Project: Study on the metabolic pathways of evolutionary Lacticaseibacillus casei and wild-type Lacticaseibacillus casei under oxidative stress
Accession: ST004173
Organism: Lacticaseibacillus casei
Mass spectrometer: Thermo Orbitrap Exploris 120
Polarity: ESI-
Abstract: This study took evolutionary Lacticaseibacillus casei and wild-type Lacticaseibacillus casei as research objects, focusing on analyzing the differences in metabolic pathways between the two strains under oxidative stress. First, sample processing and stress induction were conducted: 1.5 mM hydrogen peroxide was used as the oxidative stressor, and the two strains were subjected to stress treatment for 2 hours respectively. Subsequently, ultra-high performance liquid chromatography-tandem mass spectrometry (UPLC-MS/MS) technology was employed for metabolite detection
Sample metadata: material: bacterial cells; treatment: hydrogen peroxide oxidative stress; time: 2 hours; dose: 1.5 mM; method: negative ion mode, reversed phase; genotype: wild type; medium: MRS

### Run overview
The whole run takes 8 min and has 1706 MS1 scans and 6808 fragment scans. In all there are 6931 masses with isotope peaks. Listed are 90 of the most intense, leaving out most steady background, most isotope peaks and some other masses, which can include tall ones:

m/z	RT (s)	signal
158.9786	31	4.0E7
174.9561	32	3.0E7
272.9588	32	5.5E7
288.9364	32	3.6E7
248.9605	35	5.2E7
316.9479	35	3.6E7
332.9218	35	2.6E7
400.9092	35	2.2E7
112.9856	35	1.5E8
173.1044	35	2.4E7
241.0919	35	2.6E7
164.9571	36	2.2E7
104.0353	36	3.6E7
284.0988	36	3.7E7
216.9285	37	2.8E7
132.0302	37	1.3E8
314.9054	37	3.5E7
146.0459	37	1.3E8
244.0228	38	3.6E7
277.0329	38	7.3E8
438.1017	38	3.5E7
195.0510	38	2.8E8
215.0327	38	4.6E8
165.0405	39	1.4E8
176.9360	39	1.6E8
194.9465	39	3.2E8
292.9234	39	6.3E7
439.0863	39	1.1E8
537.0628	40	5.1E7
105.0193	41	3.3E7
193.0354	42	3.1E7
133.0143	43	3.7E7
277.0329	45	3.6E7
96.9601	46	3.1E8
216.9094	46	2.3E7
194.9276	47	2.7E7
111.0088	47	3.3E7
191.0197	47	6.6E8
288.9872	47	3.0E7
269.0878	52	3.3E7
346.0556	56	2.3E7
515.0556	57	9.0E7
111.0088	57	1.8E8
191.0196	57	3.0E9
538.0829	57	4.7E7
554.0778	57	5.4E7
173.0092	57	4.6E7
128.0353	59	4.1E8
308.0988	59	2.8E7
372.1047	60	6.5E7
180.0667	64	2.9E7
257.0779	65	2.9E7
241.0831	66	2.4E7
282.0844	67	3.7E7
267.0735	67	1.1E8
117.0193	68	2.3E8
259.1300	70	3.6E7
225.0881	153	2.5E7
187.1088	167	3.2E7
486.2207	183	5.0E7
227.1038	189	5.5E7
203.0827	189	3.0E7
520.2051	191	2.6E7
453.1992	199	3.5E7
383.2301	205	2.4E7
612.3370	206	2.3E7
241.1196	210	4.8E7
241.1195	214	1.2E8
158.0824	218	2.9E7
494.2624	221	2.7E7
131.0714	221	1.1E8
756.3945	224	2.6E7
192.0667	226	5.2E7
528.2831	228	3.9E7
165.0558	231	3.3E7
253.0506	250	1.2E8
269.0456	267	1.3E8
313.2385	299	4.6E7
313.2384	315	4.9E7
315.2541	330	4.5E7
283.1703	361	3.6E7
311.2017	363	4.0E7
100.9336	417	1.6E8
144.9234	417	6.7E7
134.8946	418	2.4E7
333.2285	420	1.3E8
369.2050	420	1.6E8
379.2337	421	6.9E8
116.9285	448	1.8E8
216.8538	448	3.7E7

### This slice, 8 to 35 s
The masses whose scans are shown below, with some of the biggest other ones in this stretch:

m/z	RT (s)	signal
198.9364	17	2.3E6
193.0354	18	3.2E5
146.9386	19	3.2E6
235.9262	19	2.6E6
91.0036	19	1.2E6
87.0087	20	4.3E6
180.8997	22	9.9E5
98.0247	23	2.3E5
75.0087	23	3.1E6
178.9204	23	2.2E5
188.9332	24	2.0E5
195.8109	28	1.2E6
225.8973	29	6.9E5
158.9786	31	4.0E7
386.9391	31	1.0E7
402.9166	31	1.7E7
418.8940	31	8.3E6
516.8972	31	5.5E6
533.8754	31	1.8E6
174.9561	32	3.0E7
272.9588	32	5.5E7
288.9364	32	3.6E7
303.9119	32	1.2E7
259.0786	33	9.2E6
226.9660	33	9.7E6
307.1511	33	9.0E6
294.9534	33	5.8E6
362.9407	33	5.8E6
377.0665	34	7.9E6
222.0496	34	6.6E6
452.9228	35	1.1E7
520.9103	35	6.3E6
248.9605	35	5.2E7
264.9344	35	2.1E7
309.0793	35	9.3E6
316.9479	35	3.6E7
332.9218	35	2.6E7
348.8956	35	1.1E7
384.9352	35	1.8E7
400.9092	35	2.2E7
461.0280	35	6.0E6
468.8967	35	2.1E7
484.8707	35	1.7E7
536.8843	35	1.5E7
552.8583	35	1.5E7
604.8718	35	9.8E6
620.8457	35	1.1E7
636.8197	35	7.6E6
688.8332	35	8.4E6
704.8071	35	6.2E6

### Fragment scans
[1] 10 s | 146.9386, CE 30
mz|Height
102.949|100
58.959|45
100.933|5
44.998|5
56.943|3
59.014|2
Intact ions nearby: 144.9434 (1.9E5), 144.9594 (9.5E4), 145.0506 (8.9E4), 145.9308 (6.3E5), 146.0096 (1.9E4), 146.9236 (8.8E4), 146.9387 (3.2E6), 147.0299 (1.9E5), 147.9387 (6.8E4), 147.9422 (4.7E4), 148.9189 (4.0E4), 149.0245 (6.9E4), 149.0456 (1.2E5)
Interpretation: Reads as iron adduct ion (FeC2H3O4-).

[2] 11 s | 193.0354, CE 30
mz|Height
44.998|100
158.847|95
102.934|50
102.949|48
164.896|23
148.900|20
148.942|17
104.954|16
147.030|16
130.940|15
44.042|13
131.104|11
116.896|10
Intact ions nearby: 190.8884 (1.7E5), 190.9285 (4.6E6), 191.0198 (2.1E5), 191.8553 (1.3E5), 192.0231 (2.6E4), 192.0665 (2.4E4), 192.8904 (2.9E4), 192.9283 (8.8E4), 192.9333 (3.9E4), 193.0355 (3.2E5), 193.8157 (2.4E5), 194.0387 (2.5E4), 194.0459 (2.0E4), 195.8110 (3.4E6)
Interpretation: Best ion formula, uncertain: C6H9O7-. Some main peaks are unassigned, so the spectrum may be mixed. The spectrum may be mixed.

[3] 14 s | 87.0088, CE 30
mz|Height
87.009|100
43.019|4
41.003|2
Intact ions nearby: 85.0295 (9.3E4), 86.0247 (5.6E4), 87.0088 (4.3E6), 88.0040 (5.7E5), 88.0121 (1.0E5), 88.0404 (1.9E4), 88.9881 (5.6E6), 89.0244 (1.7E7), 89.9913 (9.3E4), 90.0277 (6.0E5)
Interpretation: Ion formula C3H3O3-; adduct and structure open.
Peaks:
87.009 = C3H3O3- (precursor)
43.019 = C2H3O- loss of CO2
41.003 = C2HO- loss of CH2O2

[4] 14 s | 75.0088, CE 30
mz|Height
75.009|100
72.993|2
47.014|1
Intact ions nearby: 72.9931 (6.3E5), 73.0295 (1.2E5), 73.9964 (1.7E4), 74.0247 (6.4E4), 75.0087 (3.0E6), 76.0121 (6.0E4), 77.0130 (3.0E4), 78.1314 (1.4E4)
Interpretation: Ion formula C2H3O3-; adduct and structure open. May be an in-source fragment.

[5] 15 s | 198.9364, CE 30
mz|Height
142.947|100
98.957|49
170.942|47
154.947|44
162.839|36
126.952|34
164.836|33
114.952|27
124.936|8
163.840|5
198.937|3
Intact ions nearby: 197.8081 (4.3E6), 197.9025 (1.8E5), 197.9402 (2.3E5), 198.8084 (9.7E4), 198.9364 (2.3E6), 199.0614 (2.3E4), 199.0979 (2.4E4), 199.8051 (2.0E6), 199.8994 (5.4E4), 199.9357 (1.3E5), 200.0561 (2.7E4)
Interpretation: Likely inorganic or metal-containing ion.

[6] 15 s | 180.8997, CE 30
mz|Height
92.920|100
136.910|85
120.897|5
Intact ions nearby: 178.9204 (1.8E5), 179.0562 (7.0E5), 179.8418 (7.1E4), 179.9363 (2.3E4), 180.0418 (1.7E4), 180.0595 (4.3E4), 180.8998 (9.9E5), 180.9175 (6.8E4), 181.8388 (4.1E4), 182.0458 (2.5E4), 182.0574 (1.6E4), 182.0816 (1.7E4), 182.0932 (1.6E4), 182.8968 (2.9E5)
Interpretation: Likely inorganic or metal-containing ion. This scan alone may not settle the call.

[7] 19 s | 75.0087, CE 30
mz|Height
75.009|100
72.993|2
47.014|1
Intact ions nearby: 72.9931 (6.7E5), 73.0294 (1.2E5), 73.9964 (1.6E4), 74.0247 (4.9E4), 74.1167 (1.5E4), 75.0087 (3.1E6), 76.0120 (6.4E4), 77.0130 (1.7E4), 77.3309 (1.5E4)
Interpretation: Ion formula C2H3O3-; adduct and structure open. May be an in-source fragment.

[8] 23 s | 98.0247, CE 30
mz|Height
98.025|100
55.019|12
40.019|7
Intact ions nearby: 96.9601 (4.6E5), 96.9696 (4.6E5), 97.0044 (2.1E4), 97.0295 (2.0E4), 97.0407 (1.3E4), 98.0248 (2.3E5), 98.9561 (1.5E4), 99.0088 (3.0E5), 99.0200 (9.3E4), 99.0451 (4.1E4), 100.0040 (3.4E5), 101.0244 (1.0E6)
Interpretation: Likely formula C4H5NO2 ([M-H]-, ion C4H4NO2-). This scan alone may not settle the call.
Possible structures for C4H5NO2 [M-H]- (probability):
Succinimide, O=C1CCC(=O)N1 35%
none of these 65%
Peaks:
98.025 = C4H4NO2- (precursor)
55.019 = C3H3O- loss of HNCO
40.019 = C2H2N- loss of C2H2O2

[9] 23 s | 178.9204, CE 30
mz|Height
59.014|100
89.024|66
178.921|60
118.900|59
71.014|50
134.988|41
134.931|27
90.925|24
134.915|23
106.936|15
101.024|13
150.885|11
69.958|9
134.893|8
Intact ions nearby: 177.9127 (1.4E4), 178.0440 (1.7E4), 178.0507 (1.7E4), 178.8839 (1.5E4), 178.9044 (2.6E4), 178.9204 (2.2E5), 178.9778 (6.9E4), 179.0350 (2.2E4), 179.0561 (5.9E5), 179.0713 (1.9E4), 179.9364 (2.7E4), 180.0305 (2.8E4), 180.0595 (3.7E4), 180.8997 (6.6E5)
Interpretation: Neutral losses: C2H4O2 to 118.900. The spectrum may be mixed.

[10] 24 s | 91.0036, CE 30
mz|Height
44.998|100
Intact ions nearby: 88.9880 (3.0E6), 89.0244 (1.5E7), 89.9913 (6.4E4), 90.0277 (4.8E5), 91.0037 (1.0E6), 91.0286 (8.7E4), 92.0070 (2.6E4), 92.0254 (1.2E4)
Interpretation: Ion formula C2H3O4-; adduct and structure open. This scan alone may not settle the call.
Peaks:
44.998 = CHO2- loss of CH2O2

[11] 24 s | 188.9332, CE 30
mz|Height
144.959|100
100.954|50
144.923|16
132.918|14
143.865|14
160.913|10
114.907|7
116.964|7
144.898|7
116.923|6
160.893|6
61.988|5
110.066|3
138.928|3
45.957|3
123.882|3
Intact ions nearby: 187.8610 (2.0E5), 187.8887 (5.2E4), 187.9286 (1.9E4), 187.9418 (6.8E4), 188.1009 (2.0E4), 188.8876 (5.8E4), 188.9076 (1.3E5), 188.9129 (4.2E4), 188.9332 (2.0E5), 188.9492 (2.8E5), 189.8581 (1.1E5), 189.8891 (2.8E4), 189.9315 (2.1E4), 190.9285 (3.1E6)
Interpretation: Likely inorganic or metal-containing ion. The spectrum may be mixed.

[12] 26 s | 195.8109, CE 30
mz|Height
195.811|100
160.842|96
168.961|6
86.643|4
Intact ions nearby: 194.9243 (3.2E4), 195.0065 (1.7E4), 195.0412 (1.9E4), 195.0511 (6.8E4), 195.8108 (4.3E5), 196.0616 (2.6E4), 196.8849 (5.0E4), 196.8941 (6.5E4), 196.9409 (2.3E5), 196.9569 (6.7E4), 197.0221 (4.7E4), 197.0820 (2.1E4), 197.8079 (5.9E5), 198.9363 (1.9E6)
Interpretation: Likely inorganic or metal-containing ion. This scan alone may not settle the call.

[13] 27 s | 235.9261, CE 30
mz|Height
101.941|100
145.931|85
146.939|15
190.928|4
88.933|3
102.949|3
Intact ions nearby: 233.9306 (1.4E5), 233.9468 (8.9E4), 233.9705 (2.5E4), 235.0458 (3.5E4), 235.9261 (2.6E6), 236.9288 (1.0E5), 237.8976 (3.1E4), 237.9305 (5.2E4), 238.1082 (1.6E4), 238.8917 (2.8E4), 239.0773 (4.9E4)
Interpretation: Likely inorganic or metal-containing ion.

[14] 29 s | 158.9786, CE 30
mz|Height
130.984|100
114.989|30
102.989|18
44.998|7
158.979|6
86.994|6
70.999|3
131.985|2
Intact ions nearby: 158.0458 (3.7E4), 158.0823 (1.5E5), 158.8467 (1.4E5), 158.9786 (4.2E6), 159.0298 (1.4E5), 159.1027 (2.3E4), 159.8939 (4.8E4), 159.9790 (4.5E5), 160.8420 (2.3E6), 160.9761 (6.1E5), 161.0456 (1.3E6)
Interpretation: Reads as magnesium adduct ion (MgC3H3O6-).

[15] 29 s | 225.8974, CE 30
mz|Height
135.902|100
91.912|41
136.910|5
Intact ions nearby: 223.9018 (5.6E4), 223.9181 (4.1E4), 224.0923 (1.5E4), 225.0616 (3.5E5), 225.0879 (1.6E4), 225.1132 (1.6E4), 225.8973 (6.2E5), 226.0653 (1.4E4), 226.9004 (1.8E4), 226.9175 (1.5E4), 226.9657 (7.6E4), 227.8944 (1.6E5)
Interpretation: Likely inorganic or metal-containing ion.

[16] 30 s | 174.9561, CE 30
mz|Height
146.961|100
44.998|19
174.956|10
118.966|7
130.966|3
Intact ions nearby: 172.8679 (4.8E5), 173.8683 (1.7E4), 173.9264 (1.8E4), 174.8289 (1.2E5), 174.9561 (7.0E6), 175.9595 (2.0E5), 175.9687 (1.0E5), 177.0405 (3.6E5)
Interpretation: Likely inorganic or metal-containing ion.

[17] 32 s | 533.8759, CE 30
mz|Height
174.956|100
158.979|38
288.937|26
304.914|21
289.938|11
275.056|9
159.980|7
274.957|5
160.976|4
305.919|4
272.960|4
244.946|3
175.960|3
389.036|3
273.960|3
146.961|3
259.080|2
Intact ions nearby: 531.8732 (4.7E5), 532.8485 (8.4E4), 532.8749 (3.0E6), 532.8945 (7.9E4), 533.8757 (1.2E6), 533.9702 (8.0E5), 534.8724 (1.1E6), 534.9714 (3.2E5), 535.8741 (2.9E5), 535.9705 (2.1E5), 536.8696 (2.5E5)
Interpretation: Likely inorganic or metal-containing ion.

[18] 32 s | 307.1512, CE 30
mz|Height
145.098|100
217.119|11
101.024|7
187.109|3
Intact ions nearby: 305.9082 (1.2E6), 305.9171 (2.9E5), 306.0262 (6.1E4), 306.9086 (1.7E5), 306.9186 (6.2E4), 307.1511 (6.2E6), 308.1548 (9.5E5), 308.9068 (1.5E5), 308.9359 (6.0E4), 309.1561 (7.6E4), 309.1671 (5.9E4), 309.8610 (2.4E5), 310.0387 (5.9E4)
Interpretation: Ion formula C12H23N2O7-; adduct and structure open.
Peaks:
217.119 = C9H17N2O4- loss of C3H6O3
145.098 = C6H13N2O2- loss of C6H10O5
101.024 = C4H5O3-

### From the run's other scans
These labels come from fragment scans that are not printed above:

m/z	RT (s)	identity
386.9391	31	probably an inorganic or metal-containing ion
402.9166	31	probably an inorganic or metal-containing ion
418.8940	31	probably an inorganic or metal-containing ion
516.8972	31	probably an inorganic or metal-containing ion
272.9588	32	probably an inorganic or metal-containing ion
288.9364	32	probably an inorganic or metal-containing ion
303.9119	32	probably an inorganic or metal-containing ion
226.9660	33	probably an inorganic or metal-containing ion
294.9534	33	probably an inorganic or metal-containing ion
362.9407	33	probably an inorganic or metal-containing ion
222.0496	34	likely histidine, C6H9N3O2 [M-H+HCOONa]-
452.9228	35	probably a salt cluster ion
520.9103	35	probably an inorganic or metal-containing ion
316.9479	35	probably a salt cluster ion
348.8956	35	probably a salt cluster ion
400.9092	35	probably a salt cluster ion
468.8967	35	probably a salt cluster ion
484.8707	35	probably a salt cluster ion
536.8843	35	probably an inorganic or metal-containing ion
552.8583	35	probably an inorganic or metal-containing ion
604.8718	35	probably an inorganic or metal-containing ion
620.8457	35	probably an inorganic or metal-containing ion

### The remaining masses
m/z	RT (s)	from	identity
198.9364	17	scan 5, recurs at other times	probably an inorganic or metal-containing ion (perhaps background, or a peak's tail)
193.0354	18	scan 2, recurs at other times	tentatively C6H9O7- (the spectrum may be mixed) (perhaps background, or a peak's tail)
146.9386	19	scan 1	probably an iron adduct ion
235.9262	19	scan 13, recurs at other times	probably an inorganic or metal-containing ion (perhaps background, or a peak's tail)
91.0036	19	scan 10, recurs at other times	probably C2H3O4- (perhaps background, or a peak's tail)
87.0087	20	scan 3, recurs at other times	C3H3O3- (perhaps background, or a peak's tail)
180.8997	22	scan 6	probably an inorganic or metal-containing ion
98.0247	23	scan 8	probably C4H5NO2 [M-H]-
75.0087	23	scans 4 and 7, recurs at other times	probably C2H3O3- (perhaps background, or a peak's tail)
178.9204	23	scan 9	not assigned
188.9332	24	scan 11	probably an inorganic or metal-containing ion
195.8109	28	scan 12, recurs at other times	probably an inorganic or metal-containing ion (perhaps background, or a peak's tail)
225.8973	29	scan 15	probably an inorganic or metal-containing ion
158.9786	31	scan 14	probably a magnesium adduct ion
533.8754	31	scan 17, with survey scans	probably an isotope peak of 532.8746
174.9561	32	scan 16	probably an inorganic or metal-containing ion
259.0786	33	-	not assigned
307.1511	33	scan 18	C12H23N2O7-
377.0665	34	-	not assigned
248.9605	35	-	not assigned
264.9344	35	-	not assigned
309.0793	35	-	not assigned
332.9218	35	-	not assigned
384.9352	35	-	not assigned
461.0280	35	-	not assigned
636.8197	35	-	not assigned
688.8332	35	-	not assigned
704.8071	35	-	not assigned